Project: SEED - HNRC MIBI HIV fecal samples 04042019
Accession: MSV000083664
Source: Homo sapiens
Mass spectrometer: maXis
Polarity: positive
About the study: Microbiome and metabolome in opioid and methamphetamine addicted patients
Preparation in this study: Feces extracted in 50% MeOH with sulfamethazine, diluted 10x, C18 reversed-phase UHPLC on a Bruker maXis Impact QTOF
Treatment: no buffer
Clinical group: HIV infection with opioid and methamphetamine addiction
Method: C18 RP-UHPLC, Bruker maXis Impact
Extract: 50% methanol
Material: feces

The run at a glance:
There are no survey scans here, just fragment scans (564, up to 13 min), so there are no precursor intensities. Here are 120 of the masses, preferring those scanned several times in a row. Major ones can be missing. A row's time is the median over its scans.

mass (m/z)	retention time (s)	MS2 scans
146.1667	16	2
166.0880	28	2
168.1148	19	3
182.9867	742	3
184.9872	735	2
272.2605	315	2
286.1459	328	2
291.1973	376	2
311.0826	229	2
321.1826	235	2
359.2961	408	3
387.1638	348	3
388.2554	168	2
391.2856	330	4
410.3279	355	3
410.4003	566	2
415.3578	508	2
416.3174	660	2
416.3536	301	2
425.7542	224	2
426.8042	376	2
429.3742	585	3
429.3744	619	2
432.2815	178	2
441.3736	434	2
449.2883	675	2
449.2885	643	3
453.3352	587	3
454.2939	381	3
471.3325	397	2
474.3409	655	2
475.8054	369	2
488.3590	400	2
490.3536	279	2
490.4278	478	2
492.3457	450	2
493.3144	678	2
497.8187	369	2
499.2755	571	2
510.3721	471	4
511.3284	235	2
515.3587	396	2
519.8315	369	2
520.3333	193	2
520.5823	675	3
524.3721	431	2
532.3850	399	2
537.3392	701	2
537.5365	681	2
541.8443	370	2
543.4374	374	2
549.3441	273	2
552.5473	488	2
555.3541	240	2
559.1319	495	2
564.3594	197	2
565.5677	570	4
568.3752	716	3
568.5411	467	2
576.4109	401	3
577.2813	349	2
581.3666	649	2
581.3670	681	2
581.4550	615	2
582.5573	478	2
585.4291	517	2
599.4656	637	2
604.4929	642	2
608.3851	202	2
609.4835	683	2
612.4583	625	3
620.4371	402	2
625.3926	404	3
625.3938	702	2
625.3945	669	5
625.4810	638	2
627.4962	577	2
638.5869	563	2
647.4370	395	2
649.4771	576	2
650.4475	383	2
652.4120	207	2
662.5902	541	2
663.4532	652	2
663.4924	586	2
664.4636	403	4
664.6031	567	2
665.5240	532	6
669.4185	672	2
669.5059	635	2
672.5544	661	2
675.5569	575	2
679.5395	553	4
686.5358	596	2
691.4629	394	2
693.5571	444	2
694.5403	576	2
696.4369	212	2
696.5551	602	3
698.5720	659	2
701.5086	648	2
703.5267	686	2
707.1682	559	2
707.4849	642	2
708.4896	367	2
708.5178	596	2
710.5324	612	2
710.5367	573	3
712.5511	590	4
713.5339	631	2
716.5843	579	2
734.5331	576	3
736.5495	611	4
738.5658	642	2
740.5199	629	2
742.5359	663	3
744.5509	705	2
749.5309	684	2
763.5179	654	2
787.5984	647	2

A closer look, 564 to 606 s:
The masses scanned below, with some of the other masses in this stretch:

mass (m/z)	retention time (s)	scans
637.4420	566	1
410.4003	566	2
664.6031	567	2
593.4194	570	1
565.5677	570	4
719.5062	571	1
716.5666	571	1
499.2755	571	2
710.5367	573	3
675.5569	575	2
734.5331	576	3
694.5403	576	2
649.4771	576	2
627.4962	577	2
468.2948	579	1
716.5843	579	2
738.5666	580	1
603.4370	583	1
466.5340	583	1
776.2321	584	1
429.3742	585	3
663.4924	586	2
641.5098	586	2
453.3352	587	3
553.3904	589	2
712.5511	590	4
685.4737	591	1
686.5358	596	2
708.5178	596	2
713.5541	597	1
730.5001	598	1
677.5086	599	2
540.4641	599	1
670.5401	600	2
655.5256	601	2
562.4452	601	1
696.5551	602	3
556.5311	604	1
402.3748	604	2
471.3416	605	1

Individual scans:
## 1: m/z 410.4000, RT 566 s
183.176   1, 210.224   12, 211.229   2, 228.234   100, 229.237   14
Composition C26H52NO2+; not identified further. Estimated probability 0.97. Class: Fatty Acyls.

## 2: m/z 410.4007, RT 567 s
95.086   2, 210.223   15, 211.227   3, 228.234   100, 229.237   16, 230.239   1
Composition C26H52NO2+; not identified further. Estimated probability 0.97.

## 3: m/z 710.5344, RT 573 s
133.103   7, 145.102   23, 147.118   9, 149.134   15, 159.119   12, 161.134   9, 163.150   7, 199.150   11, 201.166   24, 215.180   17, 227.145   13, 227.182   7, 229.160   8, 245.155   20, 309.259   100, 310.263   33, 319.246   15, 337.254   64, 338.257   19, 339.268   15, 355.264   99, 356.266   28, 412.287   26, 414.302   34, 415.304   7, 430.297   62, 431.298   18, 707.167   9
Likely formula C44H71NO6 ([M+H]+, ion C44H72NO6+). Estimated probability 0.96. Class: Steroids and steroid derivatives.
Candidates for C44H71NO6 [M+H]+, with the chance of each:
  CCCCCC=CCC=CCCCCCCCC(=O)OC1CCC2(C)C(CCC3C2CC(=O)C2(C)C(C(C)CCC(=O)NCC(=O)O)CCC32)C1 (in silico), p=0.21
  something else, p=0.79

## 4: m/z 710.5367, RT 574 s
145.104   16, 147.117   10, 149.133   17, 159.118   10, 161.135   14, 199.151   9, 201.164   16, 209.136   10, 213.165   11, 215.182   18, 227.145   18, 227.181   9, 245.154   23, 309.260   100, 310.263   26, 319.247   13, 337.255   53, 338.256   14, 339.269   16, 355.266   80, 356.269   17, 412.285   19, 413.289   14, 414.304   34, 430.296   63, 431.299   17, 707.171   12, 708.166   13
Likely formula C44H71NO6 ([M+H]+, ion C44H72NO6+). Estimated probability 0.95. Class: Steroids and steroid derivatives.
Candidates for C44H71NO6 [M+H]+, with the chance of each:
  CCCCCC=CCC=CCCCCCCCC(=O)OC1CCC2(C)C(CCC3C2CC(=O)C2(C)C(C(C)CCC(=O)NCC(=O)O)CCC32)C1 (in silico), p=0.21
  something else, p=0.79

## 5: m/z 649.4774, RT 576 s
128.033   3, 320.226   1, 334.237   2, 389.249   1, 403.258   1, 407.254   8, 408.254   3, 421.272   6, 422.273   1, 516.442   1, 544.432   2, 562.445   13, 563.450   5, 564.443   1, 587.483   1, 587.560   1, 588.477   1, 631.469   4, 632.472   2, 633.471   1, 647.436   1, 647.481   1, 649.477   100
Likely formula C35H66N2O7 ([M+Na]+, ion C35H66N2NaO7+). Estimated probability 0.99. Class: Carboxylic acids and derivatives.
Candidates for C35H66N2O7 [M+Na]+, with the chance of each:
  CCCCCCCCCCCCCCC(=O)OC(CCCCCCC)CCCCCCC(=O)NCC(=O)NC(CO)C(=O)O, p=0.09
  CC(C)CCCCCCCCCCCC(=O)OC(CCCCCCCCCC(C)C)CC(=O)NCC(=O)NC(CO)C(=O)O (in silico), p=0.07
  NAGlySer 14:0/16:0, CCCCCCCCCCCCCC(=O)OC(CCCCCCCC)CCCCCCC(=O)NCC(=O)NC(CO)C(=O)O, p=0.07
  CC(C)CCCCCCCCCCC(=O)OC(CCCCCCCCCCC(C)C)CC(=O)NCC(=O)NC(CO)C(=O)O (in silico), p=0.05
  something else, p=0.72

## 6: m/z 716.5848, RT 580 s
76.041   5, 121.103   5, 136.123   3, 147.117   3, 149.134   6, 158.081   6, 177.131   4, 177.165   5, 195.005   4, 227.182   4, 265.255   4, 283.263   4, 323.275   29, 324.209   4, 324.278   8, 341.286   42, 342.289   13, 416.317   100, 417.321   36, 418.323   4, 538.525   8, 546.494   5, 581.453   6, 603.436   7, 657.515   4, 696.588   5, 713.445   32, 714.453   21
Composition C44H78NO6+; not identified further. Estimated probability 0.91. Class: Steroids and steroid derivatives.

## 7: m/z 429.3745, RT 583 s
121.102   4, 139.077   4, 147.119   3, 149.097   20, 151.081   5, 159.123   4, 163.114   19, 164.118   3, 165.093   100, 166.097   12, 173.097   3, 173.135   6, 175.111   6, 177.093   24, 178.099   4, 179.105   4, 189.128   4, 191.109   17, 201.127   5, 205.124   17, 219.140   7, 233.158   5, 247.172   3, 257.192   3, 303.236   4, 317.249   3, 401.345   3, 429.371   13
Composition C29H49O2+; not identified further. Estimated probability 0.99. Class: Prenol lipids.
Candidates, with the chance of each:
  Cc1c(C)c2c(c(C)c1O)C=CC(C)(CCCC(C)CCCC(C)CCCC(C)C)O2 as [M+H]+, p=0.12
  Tocopherylquinone, CC1=C(C)C(=O)C(CCC(C)(O)CCCC(C)CCCC(C)CCCC(C)C)=C(C)C1=O as [M+H-H2O]+, p=0.09
  Cc1c(C)c2c(c(C)c1O)CCC(C)(CCCC(C)CCCC(C)CCCC(C)(C)O)O2 as [M+H-H2O]+, p=0.04
  13-hydroxy-alpha-tocopherol, Cc1c(C)c2c(c(C)c1O)CCC(C)(CCCC(C)CCCC(C)CCCC(C)CO)O2 as [M+H-H2O]+, p=0.03
  something else, p=0.72

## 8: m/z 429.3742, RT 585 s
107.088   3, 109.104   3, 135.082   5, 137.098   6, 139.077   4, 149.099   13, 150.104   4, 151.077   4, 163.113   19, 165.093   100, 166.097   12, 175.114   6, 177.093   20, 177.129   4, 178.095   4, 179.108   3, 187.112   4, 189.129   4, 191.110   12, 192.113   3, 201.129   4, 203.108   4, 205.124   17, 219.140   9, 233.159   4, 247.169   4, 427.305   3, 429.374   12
Composition C29H49O2+; not identified further. Estimated probability 0.99. Class: Prenol lipids.
Candidates, with the chance of each:
  Cc1c(C)c2c(c(C)c1O)C=CC(C)(CCCC(C)CCCC(C)CCCC(C)C)O2 as [M+H]+, p=0.12
  Tocopherylquinone, CC1=C(C)C(=O)C(CCC(C)(O)CCCC(C)CCCC(C)CCCC(C)C)=C(C)C1=O as [M+H-H2O]+, p=0.09
  Cc1c(C)c2c(c(C)c1O)CCC(C)(CCCC(C)CCCC(C)CCCC(C)(C)O)O2 as [M+H-H2O]+, p=0.04
  13-hydroxy-alpha-tocopherol, Cc1c(C)c2c(c(C)c1O)CCC(C)(CCCC(C)CCCC(C)CCCC(C)CO)O2 as [M+H-H2O]+, p=0.03
  something else, p=0.72

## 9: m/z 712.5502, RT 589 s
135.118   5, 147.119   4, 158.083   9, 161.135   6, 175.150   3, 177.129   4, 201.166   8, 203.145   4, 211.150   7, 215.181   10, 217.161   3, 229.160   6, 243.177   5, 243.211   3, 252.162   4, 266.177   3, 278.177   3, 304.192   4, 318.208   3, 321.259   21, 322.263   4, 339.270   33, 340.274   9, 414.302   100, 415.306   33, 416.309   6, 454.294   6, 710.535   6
Composition C44H74NO6+; not identified further. Estimated probability 0.96. Class: Steroids and steroid derivatives.

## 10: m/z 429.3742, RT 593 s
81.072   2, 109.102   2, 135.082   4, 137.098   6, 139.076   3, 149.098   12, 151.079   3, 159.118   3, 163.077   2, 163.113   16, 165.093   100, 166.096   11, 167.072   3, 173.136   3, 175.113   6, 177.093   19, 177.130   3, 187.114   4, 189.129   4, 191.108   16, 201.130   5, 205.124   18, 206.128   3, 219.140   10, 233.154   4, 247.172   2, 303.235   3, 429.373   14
Composition C29H49O2+; not identified further. Estimated probability 0.99.
Candidates, with the chance of each:
  Cc1c(C)c2c(c(C)c1O)C=CC(C)(CCCC(C)CCCC(C)CCCC(C)C)O2 as [M+H]+, p=0.12
  Tocopherylquinone, CC1=C(C)C(=O)C(CCC(C)(O)CCCC(C)CCCC(C)CCCC(C)C)=C(C)C1=O as [M+H-H2O]+, p=0.09
  Cc1c(C)c2c(c(C)c1O)CCC(C)(CCCC(C)CCCC(C)CCCC(C)(C)O)O2 as [M+H-H2O]+, p=0.04
  13-hydroxy-alpha-tocopherol, Cc1c(C)c2c(c(C)c1O)CCC(C)(CCCC(C)CCCC(C)CCCC(C)CO)O2 as [M+H-H2O]+, p=0.03
  something else, p=0.72

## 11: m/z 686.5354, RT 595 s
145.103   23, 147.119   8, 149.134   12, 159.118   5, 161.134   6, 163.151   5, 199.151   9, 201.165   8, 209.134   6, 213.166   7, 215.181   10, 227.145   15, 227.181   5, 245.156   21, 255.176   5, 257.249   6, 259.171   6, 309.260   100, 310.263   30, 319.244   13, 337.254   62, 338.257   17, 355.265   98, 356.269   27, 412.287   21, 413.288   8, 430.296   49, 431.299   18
Likely formula C42H71NO6 ([M+H]+, ion C42H72NO6+). Estimated probability 0.98. Class: Steroids and steroid derivatives.
Candidates for C42H71NO6 [M+H]+, with the chance of each:
  CCCCCCCCCCCCCCCC(=O)OC1CCC2(C)C(CCC3C2CC(=O)C2(C)C(C(C)CCC(=O)NCC(=O)O)CCC32)C1 (in silico), p=0.18
  something else, p=0.82

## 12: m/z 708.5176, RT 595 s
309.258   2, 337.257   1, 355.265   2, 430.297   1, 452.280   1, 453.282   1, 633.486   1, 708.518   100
Comes out with scan 11, and together they fit one molecule, C42H71NO6, as [M+H]+ there and [M+Na]+ here. That would make the ion C42H71NNaO6+.

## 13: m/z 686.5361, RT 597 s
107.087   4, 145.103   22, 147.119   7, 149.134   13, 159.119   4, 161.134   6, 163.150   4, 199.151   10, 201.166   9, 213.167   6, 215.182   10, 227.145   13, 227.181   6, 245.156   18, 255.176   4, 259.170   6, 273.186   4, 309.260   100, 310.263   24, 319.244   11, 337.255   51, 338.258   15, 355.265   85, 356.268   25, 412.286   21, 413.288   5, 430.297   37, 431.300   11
Likely formula C42H71NO6 ([M+H]+, ion C42H72NO6+). Estimated probability 0.98.
Candidates for C42H71NO6 [M+H]+, with the chance of each:
  CCCCCCCCCCCCCCCC(=O)OC1CCC2(C)C(CCC3C2CC(=O)C2(C)C(C(C)CCC(=O)NCC(=O)O)CCC32)C1 (in silico), p=0.18
  something else, p=0.82

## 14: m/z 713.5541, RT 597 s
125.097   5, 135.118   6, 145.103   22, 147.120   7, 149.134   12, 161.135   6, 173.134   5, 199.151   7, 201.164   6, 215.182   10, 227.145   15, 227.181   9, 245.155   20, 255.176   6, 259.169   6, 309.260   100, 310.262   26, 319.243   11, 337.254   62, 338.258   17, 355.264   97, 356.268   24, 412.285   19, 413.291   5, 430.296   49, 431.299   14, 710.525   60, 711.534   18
Best ion formula, uncertain: C44H74NO6+. The selected precursor is its M+1 isotope peak. Estimated probability 0.70.

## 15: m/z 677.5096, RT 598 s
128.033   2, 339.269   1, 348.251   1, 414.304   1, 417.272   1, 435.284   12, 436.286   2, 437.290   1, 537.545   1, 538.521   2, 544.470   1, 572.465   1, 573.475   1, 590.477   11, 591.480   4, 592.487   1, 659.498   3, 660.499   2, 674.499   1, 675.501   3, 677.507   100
Likely formula C37H70N2O7 ([M+Na]+, ion C37H70N2NaO7+). Estimated probability 0.98. Class: Carboxylic acids and derivatives.
Candidates for C37H70N2O7 [M+Na]+, with the chance of each:
  CC(C)CCCCCCCCCCCC(=O)OC(CCCCCCCCCCCC(C)C)CC(=O)NCC(=O)NC(CO)C(=O)O, p=0.48
  NAGlySer 15:0/17:0, CCCCCCCCCCCCCCC(=O)OC(CCCCCCCC)CCCCCCCC(=O)NCC(=O)NC(CO)C(=O)O, p=0.07
  CCCC(C)CCCCCCCCCC(CC(=O)NCC(=O)NC(CO)C(=O)O)OC(=O)CCCCCCCCCCCC(C)C, p=0.05
  something else, p=0.40

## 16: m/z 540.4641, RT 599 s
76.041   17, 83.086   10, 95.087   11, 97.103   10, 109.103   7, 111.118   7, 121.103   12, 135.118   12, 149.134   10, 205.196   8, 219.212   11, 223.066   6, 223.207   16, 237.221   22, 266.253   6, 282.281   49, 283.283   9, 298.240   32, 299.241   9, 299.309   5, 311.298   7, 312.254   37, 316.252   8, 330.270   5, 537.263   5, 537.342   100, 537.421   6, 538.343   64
By mass alone: 135.118 C10H15+, 121.103 C9H13+, 95.087 C7H11+, 83.086 C6H11+, 76.041 C2H6NO2+. No formula scored well. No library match.

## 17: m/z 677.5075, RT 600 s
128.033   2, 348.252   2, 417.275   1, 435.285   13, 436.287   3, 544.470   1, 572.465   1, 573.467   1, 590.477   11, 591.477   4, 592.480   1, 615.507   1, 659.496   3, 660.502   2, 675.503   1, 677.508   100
Likely formula C37H70N2O7 ([M+Na]+, ion C37H70N2NaO7+). Estimated probability 0.99. Class: Carboxylic acids and derivatives.
Candidates for C37H70N2O7 [M+Na]+, with the chance of each:
  CC(C)CCCCCCCCCCCC(=O)OC(CCCCCCCCCCCC(C)C)CC(=O)NCC(=O)NC(CO)C(=O)O, p=0.48
  NAGlySer 15:0/17:0, CCCCCCCCCCCCCCC(=O)OC(CCCCCCCC)CCCCCCCC(=O)NCC(=O)NC(CO)C(=O)O, p=0.07
  CCCC(C)CCCCCCCCCC(CC(=O)NCC(=O)NC(CO)C(=O)O)OC(=O)CCCCCCCCCCCC(C)C, p=0.05
  something else, p=0.40

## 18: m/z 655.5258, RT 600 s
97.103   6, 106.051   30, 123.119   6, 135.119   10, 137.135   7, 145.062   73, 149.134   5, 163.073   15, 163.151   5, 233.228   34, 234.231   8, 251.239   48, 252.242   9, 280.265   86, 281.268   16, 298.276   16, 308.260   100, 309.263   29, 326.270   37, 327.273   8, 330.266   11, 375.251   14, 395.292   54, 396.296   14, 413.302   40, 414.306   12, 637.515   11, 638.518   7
Elutes with scan 15, and the two masses fit one molecule, C37H70N2O7, as [M+Na]+ there and [M+H]+ here. The ion is then C37H71N2O7+.
Candidates for C37H70N2O7 [M+H]+, with the chance of each:
  CC(C)CCCCCCCCCCCC(=O)OC(CCCCCCCCCCCC(C)C)CC(=O)NCC(=O)NC(CO)C(=O)O, p=0.49
  NAGlySer 15:0/17:0, CCCCCCCCCCCCCCC(=O)OC(CCCCCCCC)CCCCCCCC(=O)NCC(=O)NC(CO)C(=O)O, p=0.05
  something else, p=0.46

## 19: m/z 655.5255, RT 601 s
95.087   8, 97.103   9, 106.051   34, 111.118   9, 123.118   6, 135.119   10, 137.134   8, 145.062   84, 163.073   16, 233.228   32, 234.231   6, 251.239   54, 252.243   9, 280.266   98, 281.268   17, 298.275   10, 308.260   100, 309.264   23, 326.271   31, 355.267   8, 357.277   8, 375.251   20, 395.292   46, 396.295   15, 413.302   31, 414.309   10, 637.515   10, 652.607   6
Elutes with scan 15, and together they fit one molecule, C37H70N2O7, as [M+Na]+ there and [M+H]+ here. The ion is then C37H71N2O7+.
Candidates for C37H70N2O7 [M+H]+, with the chance of each:
  CC(C)CCCCCCCCCCCC(=O)OC(CCCCCCCCCCCC(C)C)CC(=O)NCC(=O)NC(CO)C(=O)O, p=0.49
  NAGlySer 15:0/17:0, CCCCCCCCCCCCCCC(=O)OC(CCCCCCCC)CCCCCCCC(=O)NCC(=O)NC(CO)C(=O)O, p=0.05
  something else, p=0.46

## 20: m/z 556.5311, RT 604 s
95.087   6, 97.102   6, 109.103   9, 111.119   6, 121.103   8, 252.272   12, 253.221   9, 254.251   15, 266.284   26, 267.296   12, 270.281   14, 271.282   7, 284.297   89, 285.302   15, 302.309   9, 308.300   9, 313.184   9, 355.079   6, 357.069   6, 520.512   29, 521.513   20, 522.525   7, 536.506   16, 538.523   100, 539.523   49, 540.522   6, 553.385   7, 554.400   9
Losses from the precursor: H2O to 538.523, 2 H2O to 520.512. Probably Cer 34:0;O3, C34H69NO4, as [M+H]+. Estimated probability 0.84.

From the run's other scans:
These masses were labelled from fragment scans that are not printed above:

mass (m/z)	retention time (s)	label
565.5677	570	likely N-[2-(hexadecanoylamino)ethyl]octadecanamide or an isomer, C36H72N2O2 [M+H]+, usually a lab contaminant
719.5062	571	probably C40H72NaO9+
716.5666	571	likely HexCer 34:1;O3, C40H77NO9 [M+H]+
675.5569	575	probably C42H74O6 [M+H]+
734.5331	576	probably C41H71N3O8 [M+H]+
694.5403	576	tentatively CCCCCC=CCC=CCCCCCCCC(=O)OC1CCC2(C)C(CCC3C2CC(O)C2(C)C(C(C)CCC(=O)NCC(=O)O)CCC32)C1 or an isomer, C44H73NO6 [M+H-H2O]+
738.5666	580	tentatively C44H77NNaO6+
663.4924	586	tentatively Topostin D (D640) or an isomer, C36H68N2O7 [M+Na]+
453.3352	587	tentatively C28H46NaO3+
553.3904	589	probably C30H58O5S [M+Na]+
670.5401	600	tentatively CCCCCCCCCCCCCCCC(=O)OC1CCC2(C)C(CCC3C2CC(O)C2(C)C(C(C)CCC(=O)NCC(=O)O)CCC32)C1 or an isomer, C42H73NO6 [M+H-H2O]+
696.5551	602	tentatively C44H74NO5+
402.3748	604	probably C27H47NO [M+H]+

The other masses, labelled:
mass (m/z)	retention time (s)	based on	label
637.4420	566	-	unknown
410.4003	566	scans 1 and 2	C26H52NO2+
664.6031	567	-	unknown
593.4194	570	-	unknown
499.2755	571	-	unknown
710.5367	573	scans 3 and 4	probably C44H71NO6 [M+H]+
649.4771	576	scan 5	probably C35H66N2O7 [M+Na]+
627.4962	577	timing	probably [M+H]+ of the molecule that gives 649.4771 (C35H66N2O7)
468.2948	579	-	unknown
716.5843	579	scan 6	C44H78NO6+
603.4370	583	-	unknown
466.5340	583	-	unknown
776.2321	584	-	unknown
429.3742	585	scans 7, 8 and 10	C29H49O2+
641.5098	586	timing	probably [M+H]+ of the molecule that gives 663.4924 (tentatively Topostin D (D640) or an isomer)
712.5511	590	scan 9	C44H74NO6+
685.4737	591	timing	probably [M+2Na-H]+ of the molecule that gives 663.4924 (tentatively Topostin D (D640) or an isomer)
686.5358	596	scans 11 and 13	probably C42H71NO6 [M+H]+
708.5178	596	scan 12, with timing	probably [M+Na]+ of the molecule that gives 686.5358 (C42H71NO6)
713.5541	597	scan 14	perhaps an isotope peak of C44H74NO6+
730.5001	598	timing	probably [M+2Na-H]+ of the molecule that gives 686.5358 (C42H71NO6)
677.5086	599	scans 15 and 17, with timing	probably [M+Na]+ of the molecule that gives 655.5256 (C37H70N2O7)
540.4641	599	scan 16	unknown
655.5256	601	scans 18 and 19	probably C37H70N2O7 [M+H]+
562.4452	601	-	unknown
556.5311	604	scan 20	likely Cer 34:0;O3, C34H69NO4 [M+H]+
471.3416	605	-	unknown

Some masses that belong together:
- At 576 s, 2 masses probably come from one molecule, C35H66N2O7: 649.4771 [M+Na]+ and 627.4962 [M+H]+.
- At 586 s, 3 masses probably come from one molecule, tentatively Topostin D (D640) or an isomer (C36H68N2O7): 663.4924 [M+Na]+, 641.5098 [M+H]+ and 685.4737 [M+2Na-H]+.
- At 596 s, 3 masses probably come from one molecule, C42H71NO6: 686.5358 [M+H]+, 708.5178 [M+Na]+ and 730.5001 [M+2Na-H]+.
- At 601 s, 2 masses probably come from one molecule, C37H70N2O7: 655.5256 [M+H]+ and 677.5086 [M+Na]+.